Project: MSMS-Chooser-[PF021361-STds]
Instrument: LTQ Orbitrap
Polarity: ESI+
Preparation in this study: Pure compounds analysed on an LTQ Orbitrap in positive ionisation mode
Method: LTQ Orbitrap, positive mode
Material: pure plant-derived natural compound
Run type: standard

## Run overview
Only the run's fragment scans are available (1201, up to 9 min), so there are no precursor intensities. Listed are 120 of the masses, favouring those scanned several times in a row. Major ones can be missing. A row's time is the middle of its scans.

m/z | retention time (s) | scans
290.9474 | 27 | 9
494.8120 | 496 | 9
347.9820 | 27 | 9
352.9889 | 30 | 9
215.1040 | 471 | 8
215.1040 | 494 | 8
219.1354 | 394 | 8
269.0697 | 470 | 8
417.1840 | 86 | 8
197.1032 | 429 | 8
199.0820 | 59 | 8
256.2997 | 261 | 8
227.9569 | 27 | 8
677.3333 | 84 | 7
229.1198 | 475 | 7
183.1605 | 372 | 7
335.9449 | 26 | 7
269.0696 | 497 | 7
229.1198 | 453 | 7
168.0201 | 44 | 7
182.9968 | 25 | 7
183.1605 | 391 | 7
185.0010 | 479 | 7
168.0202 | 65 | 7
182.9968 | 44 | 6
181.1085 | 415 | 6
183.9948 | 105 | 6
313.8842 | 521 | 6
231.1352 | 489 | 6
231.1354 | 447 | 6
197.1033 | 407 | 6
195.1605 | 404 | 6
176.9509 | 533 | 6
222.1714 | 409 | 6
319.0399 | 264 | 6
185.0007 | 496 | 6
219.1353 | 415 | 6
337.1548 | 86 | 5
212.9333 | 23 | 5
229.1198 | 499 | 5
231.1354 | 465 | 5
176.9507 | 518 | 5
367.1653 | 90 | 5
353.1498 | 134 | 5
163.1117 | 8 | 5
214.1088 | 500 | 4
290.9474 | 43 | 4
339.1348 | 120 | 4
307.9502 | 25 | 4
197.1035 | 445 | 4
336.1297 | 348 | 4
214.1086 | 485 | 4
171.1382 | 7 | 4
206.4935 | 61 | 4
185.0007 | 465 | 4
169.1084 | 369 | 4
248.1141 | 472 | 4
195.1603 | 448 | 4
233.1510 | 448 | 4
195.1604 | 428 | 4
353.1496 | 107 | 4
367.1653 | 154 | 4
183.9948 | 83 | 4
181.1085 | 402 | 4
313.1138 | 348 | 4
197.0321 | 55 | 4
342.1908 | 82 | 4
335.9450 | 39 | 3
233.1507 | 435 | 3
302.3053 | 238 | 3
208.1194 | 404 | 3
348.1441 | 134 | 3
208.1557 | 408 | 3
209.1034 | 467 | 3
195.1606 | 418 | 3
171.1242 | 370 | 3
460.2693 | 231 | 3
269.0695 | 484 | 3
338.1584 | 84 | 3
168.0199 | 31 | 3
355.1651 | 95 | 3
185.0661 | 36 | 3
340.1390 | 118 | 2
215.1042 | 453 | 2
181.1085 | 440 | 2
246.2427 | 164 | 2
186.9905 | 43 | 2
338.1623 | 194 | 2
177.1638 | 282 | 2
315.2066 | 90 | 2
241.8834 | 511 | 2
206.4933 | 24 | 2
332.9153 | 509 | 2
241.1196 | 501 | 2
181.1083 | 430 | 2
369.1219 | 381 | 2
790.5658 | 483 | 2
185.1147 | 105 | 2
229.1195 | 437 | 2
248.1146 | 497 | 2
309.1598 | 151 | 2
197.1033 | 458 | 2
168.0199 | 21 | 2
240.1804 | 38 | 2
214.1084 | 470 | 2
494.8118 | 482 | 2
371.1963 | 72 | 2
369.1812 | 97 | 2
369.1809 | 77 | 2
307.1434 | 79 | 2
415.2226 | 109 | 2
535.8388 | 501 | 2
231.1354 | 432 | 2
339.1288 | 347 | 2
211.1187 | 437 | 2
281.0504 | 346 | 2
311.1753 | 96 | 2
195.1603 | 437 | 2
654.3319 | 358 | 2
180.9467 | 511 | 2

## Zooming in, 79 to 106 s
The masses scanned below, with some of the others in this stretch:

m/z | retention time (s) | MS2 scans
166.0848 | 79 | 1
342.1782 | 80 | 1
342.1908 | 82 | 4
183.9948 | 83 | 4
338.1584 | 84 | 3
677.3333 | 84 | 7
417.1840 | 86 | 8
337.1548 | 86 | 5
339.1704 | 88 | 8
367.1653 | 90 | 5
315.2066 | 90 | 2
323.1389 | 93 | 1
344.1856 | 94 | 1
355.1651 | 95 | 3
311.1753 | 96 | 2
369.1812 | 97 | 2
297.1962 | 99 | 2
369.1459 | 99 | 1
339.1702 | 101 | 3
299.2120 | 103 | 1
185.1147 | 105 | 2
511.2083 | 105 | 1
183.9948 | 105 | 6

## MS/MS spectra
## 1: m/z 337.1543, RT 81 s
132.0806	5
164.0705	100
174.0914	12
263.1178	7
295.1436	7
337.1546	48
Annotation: Ion C20H21N2O3+, likely [M+H]+ of C20H20N2O3; structure open. (p = 0.96).
Fragment ions: 337.1546: C20H21N2O3+ (precursor); 295.1436: C18H19N2O2+; 263.1178: C17H15N2O+; 174.0914: C11H12NO+; 164.0705: C9H10NO2+; 132.0806: C9H10N+

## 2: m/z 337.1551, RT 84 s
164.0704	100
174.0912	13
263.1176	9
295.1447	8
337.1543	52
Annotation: Ion C20H21N2O3+, likely [M+H]+ of C20H20N2O3; structure open. (p = 0.97).
Fragment ions: 337.1543: C20H21N2O3+ (precursor); 295.1447: C18H19N2O2+; 263.1176: C17H15N2O+; 174.0912: C11H12NO+; 164.0704: C9H10NO2+

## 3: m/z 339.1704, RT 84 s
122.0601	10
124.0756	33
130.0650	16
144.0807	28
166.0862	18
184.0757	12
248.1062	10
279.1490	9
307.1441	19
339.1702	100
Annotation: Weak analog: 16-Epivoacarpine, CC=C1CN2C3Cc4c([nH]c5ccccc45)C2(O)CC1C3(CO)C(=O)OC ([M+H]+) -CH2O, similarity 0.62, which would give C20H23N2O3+. Candidate ion formulas, none certain: C20H23N2O3+ 0.81. The first would be C20H22N2O3 as [M+H]+. If C20H23N2O3+: fragment formulas: 307.1441 C19H19N2O2+, 279.1490 C18H19N2O+, 248.1062 C17H14NO+, 184.0757 C12H10NO+, 166.0862 C9H12NO2+, 144.0807 C10H10N+, 130.0650 C9H8N+, 124.0756 C7H10NO+, 122.0601 C7H8NO+. Losses from the precursor: CH4O to 307.1441, C2H4O2 to 279.1490, C3H9NO2 to 248.1062.

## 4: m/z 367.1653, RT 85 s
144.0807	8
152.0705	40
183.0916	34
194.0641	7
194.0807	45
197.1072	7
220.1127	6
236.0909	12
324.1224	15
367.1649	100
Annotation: Ion C21H23N2O4+, likely [M+H]+ of C21H22N2O4; structure open. (p = 0.94).
Fragment ions: 367.1649: C21H23N2O4+ (precursor); 324.1224: C19H18NO4+; 236.0909: C12H14NO4+; 220.1127: C16H14N+; 197.1072: C13H13N2+; 194.0807: C10H12NO3+; 183.0916: C12H11N2+; 152.0705: C8H10NO2+; 144.0807: C10H10N+
Candidates for C21H22N2O4 [M+H]+, with the chance of each: COC(=O)C1C2CC(=O)c3[nH]c4ccccc4c3CC1N(C)C=C2C(C)=O, p=11%; none of these, p=89%

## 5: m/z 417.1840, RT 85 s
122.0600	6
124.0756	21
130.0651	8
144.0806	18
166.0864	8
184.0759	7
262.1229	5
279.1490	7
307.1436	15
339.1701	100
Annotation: Candidate ion formulas, none certain: C22H29N2O4S+ 0.12.

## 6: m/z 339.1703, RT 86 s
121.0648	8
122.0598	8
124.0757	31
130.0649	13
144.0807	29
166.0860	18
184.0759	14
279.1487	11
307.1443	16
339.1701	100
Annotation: Candidate ion formulas, none certain: C20H23N2O3+ 0.82. The first would be C20H22N2O3 as [M+H]+. If C20H23N2O3+: fragment formulas: 307.1443 C19H19N2O2+, 279.1487 C18H19N2O+, 184.0759 C12H10NO+, 166.0860 C9H12NO2+, 144.0807 C10H10N+, 130.0649 C9H8N+, 124.0757 C7H10NO+, 122.0598 C7H8NO+, 121.0648 C8H9O+. Losses from the precursor: CH4O to 307.1443, C2H4O2 to 279.1487.

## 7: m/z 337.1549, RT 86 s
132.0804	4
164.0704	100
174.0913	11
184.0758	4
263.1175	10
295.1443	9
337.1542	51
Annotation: Ion C20H21N2O3+, likely [M+H]+ of C20H20N2O3; structure open. (p = 0.96).
Fragment ions: 337.1542: C20H21N2O3+ (precursor); 295.1443: C18H19N2O2+; 263.1175: C17H15N2O+; 184.0758: C12H10NO+; 174.0913: C11H12NO+; 164.0704: C9H10NO2+; 132.0804: C9H10N+

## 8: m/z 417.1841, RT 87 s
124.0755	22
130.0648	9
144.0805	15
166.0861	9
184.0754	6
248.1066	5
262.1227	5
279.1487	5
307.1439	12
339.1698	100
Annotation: Candidate ion formulas, none certain: C22H29N2O4S+ 0.18.

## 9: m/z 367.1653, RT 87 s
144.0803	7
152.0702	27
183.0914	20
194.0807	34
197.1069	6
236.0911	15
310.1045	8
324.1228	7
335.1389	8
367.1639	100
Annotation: Ion C21H23N2O4+, likely [M+H]+ of C21H22N2O4; structure open. (p = 0.93).
Fragment ions: 367.1639: C21H23N2O4+ (precursor); 335.1389: C20H19N2O3+; 324.1228: C19H18NO4+; 236.0911: C12H14NO4+; 197.1069: C13H13N2+; 194.0807: C10H12NO3+; 183.0914: C12H11N2+; 152.0702: C8H10NO2+; 144.0803: C10H10N+
Candidates for C21H22N2O4 [M+H]+, with the chance of each: COC(=O)C1C2CC(=O)c3[nH]c4ccccc4c3CC1N(C)C=C2C(C)=O, p=11%; none of these, p=89%

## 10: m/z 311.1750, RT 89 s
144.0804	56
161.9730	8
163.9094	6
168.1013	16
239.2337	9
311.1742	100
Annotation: Tentative composition C19H23N2O2+. (p = 0.87).
Fragment ions: 311.1742: C19H23N2O2+ (precursor); 168.1013: C9H14NO2+; 144.0804: C10H10N+
Candidates for C19H22N2O2 [M+H]+, with the chance of each: CC=C1CN2CCc3c([nH]c4ccccc34)C2CC1C(=O)OC, p=26%; CC1OC(=O)CC2CC3c4[nH]c5ccccc5c4CCN3CC21, p=5%; CC=C1CC(C(=O)OC)C2c3[nH]c4ccccc4c3CCN2C1, p=5%; none of these, p=64%

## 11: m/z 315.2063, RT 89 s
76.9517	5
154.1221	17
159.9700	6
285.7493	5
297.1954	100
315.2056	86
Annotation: Ion C19H27N2O2+, likely [M+H]+ of C19H26N2O2; structure open. (p = 0.75).
Fragment ions: 315.2056: C19H27N2O2+ (precursor); 297.1954: C19H25N2O+; 154.1221: C9H16NO+
Candidates for C19H26N2O2 [M+H]+, with the chance of each: Rhazidigenine Nb-oxide, CCC12CCC[N+]([O-])(CCC3(O)C(=Nc4ccccc43)CC1)C2, p=18%; none of these, p=82%

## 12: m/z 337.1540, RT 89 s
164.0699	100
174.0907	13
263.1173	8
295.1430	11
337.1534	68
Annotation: Ion C20H21N2O3+, likely [M+H]+ of C20H20N2O3; structure open. (p = 0.97).
Fragment ions: 337.1534: C20H21N2O3+ (precursor); 295.1430: C18H19N2O2+; 263.1173: C17H15N2O+; 174.0907: C11H12NO+; 164.0699: C9H10NO2+

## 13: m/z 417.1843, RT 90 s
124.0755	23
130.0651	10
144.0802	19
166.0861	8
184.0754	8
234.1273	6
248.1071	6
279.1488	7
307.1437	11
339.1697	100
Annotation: Candidate ion formulas, none certain: C22H29N2O4S+ 0.22.

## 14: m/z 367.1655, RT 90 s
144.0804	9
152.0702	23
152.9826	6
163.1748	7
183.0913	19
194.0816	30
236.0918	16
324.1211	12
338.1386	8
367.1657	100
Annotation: Ion C21H23N2O4+, likely [M+H]+ of C21H22N2O4; structure open. (p = 0.92).
Fragment ions: 367.1657: C21H23N2O4+ (precursor); 338.1386: C20H20NO4+; 324.1211: C19H18NO4+; 236.0918: C12H14NO4+; 194.0816: C10H12NO3+; 183.0913: C12H11N2+; 152.0702: C8H10NO2+; 144.0804: C10H10N+
Candidates for C21H22N2O4 [M+H]+, with the chance of each: COC(=O)C1C2CC(=O)c3[nH]c4ccccc4c3CC1N(C)C=C2C(C)=O, p=11%; none of these, p=89%

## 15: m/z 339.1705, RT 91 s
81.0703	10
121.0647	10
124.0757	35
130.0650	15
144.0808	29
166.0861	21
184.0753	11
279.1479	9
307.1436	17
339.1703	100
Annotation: Candidate ion formulas, none certain: C20H23N2O3+ 0.81. The first would be C20H22N2O3 as [M+H]+. If C20H23N2O3+: fragments: 307.1436 C19H19N2O2+, 279.1479 C18H19N2O+, 184.0753 C12H10NO+, 166.0861 C9H12NO2+, 144.0808 C10H10N+, 130.0650 C9H8N+, 124.0757 C7H10NO+, 121.0647 C8H9O+, 81.0703 C6H9+. Losses from the precursor: CH4O to 307.1436, C2H4O2 to 279.1479.

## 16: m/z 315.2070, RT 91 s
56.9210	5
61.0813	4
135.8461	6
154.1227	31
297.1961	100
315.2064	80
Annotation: Ion C19H27N2O2+, likely [M+H]+ of C19H26N2O2; structure open. (p = 0.74).
Fragment ions: 315.2064: C19H27N2O2+ (precursor); 297.1961: C19H25N2O+; 154.1227: C9H16NO+
Candidates for C19H26N2O2 [M+H]+, with the chance of each: Rhazidigenine Nb-oxide, CCC12CCC[N+]([O-])(CCC3(O)C(=Nc4ccccc43)CC1)C2, p=18%; none of these, p=82%

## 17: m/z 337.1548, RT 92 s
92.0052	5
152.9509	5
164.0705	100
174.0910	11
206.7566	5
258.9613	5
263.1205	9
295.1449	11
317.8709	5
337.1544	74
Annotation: Ion C20H21N2O3+, likely [M+H]+ of C20H20N2O3; structure open. (p = 0.95).
Fragment ions: 337.1544: C20H21N2O3+ (precursor); 295.1449: C18H19N2O2+; 263.1205: C17H15N2O+; 174.0910: C11H12NO+; 164.0705: C9H10NO2+

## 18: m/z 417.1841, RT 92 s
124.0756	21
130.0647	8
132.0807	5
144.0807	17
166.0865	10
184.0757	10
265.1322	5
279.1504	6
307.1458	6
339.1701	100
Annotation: Candidate ion formulas, none certain: C22H29N2O4S+ 0.25.

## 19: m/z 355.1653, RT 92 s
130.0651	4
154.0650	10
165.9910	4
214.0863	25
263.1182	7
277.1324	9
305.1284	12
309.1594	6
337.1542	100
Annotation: Ion C20H23N2O4+, likely [M+H]+ of C20H22N2O4; structure open. (p = 0.97).
Fragment ions: 337.1542: C20H21N2O3+; 309.1594: C19H21N2O2+; 305.1284: C19H17N2O2+; 277.1324: C18H17N2O+; 263.1182: C17H15N2O+; 214.0863: C13H12NO2+; 154.0650: C11H8N+; 130.0651: C9H8N+

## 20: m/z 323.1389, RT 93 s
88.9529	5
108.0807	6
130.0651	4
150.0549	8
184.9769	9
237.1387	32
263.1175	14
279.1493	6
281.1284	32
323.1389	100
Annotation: Ion C19H19N2O3+, likely [M+H]+ of C19H18N2O3; structure open. (p = 0.89).
Fragment ions: 323.1389: C19H19N2O3+ (precursor); 281.1284: C17H17N2O2+; 279.1493: C18H19N2O+; 263.1175: C17H15N2O+; 237.1387: C16H17N2+; 150.0549: C8H8NO2+; 130.0651: C9H8N+; 108.0807: C7H10N+

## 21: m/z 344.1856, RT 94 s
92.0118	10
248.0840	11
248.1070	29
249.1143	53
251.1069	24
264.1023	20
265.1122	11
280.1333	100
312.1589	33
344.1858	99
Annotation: Composition C20H26NO4+; not identified further. (p = 0.97).
Fragment ions: 344.1858: C20H26NO4+ (precursor); 312.1589: C19H22NO3+; 280.1333: C18H18NO2+; 264.1023: C17H14NO2+; 251.1069: C17H15O2+; 249.1143: C14H17O4+; 248.1070: C17H14NO+

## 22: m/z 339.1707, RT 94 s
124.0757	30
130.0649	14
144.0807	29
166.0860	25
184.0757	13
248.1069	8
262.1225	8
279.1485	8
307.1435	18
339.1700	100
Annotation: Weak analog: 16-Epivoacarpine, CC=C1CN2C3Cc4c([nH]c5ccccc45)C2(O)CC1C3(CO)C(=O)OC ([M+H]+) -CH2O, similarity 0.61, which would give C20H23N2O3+. Candidate ion formulas, none certain: C20H23N2O3+ 0.82. The first would be C20H22N2O3 as [M+H]+. If C20H23N2O3+: peaks explained: 307.1435 C19H19N2O2+, 279.1485 C18H19N2O+, 262.1225 C18H16NO+, 248.1069 C17H14NO+, 184.0757 C12H10NO+, 166.0860 C9H12NO2+, 144.0807 C10H10N+, 130.0649 C9H8N+, 124.0757 C7H10NO+. Losses from the precursor: CH4O to 307.1435, C2H4O2 to 279.1485, C3H9NO2 to 248.1069.

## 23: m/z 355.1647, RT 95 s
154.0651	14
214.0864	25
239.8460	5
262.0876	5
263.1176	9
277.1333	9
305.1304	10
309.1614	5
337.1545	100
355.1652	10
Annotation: Ion C20H23N2O4+, likely [M+H]+ of C20H22N2O4; structure open. (p = 0.96).
Fragment ions: 355.1652: C20H23N2O4+ (precursor); 337.1545: C20H21N2O3+; 309.1614: C19H21N2O2+; 305.1304: C19H17N2O2+; 277.1333: C18H17N2O+; 263.1176: C17H15N2O+; 262.0876: C17H12NO2+; 214.0864: C13H12NO2+; 154.0651: C11H8N+

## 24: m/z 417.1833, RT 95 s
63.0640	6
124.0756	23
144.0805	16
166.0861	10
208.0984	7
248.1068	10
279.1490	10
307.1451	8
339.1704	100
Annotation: Candidate ion formulas, none certain: C22H29N2O4S+ 0.09.

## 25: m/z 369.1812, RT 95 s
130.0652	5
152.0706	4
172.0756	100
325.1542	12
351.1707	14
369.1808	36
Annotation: Ion C21H25N2O4+, likely [M+H]+ of C21H24N2O4; structure open. (p = 0.87).
Fragment ions: 369.1808: C21H25N2O4+ (precursor); 351.1707: C21H23N2O3+; 325.1542: C19H21N2O3+; 172.0756: C11H10NO+; 152.0706: C8H10NO2+; 130.0652: C9H8N+

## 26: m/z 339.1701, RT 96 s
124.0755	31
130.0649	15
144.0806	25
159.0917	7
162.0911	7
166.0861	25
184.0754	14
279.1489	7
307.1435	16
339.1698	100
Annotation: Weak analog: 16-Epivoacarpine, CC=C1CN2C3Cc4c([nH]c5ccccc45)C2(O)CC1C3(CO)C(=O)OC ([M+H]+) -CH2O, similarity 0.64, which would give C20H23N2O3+. Candidate ion formulas, none certain: C20H23N2O3+ 0.79. The first would be C20H22N2O3 as [M+H]+. If C20H23N2O3+: fragment formulas: 307.1435 C19H19N2O2+, 279.1489 C18H19N2O+, 184.0754 C12H10NO+, 166.0861 C9H12NO2+, 162.0911 C10H12NO+, 159.0917 C10H11N2+, 144.0806 C10H10N+, 130.0649 C9H8N+, 124.0755 C7H10NO+. Losses from the precursor: CH4O to 307.1435, C2H4O2 to 279.1489.

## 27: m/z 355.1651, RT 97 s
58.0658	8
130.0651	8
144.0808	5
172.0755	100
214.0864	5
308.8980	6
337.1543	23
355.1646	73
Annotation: Tentative composition C20H23N2O4+. (p = 0.68).
Fragment ions: 355.1646: C20H23N2O4+ (precursor); 337.1543: C20H21N2O3+; 214.0864: C13H12NO2+; 172.0755: C11H10NO+; 144.0808: C10H10N+; 130.0651: C9H8N+; 58.0658: C3H8N+

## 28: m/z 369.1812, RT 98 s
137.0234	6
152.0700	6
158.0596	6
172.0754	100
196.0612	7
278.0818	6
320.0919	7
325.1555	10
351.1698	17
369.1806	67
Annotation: Ion C21H25N2O4+, likely [M+H]+ of C21H24N2O4; structure open. (p = 0.85).
Fragment ions: 369.1806: C21H25N2O4+ (precursor); 351.1698: C21H23N2O3+; 325.1555: C19H21N2O3+; 196.0612: C9H10NO4+; 172.0754: C11H10NO+; 158.0596: C10H8NO+; 152.0700: C8H10NO2+; 137.0234: C7H5O3+

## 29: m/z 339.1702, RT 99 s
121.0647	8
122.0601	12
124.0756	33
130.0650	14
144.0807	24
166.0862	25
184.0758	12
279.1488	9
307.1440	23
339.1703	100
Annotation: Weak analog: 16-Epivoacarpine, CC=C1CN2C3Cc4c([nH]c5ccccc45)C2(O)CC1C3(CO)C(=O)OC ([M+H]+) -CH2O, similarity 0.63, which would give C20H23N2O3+. Candidate ion formulas, none certain: C20H23N2O3+ 0.80. The first would be C20H22N2O3 as [M+H]+. If C20H23N2O3+: fragment formulas: 307.1440 C19H19N2O2+, 279.1488 C18H19N2O+, 184.0758 C12H10NO+, 166.0862 C9H12NO2+, 144.0807 C10H10N+, 130.0650 C9H8N+, 124.0756 C7H10NO+, 122.0601 C7H8NO+, 121.0647 C8H9O+. Losses from the precursor: CH4O to 307.1440, C2H4O2 to 279.1488.

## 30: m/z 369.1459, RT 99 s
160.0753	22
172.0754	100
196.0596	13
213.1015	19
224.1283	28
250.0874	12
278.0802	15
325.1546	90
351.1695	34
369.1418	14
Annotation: Losses from the precursor: CO2 to 325.1546, C3H9NO2 to 278.0802.

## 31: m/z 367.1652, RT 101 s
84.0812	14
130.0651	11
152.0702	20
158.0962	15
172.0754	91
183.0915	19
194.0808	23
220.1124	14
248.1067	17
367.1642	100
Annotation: Ion C21H23N2O4+, likely [M+H]+ of C21H22N2O4; structure open. (p = 0.82).
Fragment ions: 367.1642: C21H23N2O4+ (precursor); 248.1067: C17H14NO+; 220.1124: C16H14N+; 194.0808: C10H12NO3+; 183.0915: C12H11N2+; 172.0754: C11H10NO+; 158.0962: C11H12N+; 152.0702: C8H10NO2+; 130.0651: C9H8N+; 84.0812: C5H10N+

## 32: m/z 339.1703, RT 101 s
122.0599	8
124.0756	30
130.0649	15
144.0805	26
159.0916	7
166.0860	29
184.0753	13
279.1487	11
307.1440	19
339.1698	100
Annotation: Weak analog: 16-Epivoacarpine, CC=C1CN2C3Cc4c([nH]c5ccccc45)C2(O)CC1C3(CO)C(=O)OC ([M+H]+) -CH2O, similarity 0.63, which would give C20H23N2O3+. Candidate ion formulas, none certain: C20H23N2O3+ 0.80. The first would be C20H22N2O3 as [M+H]+. If C20H23N2O3+: assigned product ions: 307.1440 C19H19N2O2+, 279.1487 C18H19N2O+, 184.0753 C12H10NO+, 166.0860 C9H12NO2+, 159.0916 C10H11N2+, 144.0805 C10H10N+, 130.0649 C9H8N+, 124.0756 C7H10NO+, 122.0599 C7H8NO+. Losses from the precursor: CH4O to 307.1440, C2H4O2 to 279.1487.

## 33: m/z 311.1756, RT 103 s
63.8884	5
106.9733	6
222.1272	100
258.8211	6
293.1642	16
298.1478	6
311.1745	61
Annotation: Tentative composition C19H23N2O2+. (p = 0.75).
Fragment ions: 311.1745: C19H23N2O2+ (precursor); 293.1642: C19H21N2O+; 222.1272: C16H16N+

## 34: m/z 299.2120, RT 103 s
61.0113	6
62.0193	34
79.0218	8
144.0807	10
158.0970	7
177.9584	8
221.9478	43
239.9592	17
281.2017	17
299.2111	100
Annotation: Losses from the precursor: H2O to 281.2017. Small ions: 158.0970 C11H12N+.

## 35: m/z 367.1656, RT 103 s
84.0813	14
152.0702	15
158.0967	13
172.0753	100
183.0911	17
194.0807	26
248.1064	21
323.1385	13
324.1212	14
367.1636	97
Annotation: Ion C21H23N2O4+, likely [M+H]+ of C21H22N2O4; structure open. (p = 0.82).
Fragment ions: 367.1636: C21H23N2O4+ (precursor); 324.1212: C19H18NO4+; 323.1385: C19H19N2O3+; 248.1064: C17H14NO+; 194.0807: C10H12NO3+; 183.0911: C12H11N2+; 172.0753: C11H10NO+; 158.0967: C11H12N+; 152.0702: C8H10NO2+; 84.0813: C5H10N+

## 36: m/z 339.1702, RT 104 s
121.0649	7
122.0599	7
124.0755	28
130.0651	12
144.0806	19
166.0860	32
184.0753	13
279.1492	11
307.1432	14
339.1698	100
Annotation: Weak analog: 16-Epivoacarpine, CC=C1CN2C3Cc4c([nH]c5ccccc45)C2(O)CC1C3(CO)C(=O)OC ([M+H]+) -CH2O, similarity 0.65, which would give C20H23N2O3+. Candidate ion formulas, none certain: C20H23N2O3+ 0.69. The first would be C20H22N2O3 as [M+H]+. If C20H23N2O3+: assigned product ions: 307.1432 C19H19N2O2+, 279.1492 C18H19N2O+, 184.0753 C12H10NO+, 166.0860 C9H12NO2+, 144.0806 C10H10N+, 130.0651 C9H8N+, 124.0755 C7H10NO+, 122.0599 C7H8NO+, 121.0649 C8H9O+. Losses from the precursor: CH4O to 307.1432, C2H4O2 to 279.1492.

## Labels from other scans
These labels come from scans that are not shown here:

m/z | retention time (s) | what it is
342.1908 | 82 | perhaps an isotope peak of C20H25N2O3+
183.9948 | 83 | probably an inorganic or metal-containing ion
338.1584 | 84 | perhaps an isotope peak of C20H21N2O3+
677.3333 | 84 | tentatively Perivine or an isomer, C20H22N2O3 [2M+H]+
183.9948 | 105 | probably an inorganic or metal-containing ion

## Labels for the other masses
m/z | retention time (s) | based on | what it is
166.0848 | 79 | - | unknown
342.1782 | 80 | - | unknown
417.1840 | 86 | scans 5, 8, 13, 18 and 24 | unknown
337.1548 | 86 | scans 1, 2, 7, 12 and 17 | probably C20H20N2O3 [M+H]+
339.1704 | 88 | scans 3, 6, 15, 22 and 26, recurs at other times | unknown (perhaps background, or a peak's tail)
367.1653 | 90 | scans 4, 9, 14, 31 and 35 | probably C21H22N2O4 [M+H]+
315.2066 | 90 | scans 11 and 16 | probably C19H26N2O2 [M+H]+
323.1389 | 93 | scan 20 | probably C19H18N2O3 [M+H]+
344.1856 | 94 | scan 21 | C20H26NO4+
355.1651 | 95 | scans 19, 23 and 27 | probably C20H22N2O4 [M+H]+
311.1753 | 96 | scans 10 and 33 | tentatively C19H23N2O2+
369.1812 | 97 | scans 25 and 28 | probably C21H24N2O4 [M+H]+
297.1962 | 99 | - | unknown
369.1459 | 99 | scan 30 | unknown
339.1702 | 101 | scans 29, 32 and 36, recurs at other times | unknown (perhaps background, or a peak's tail)
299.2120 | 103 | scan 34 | unknown
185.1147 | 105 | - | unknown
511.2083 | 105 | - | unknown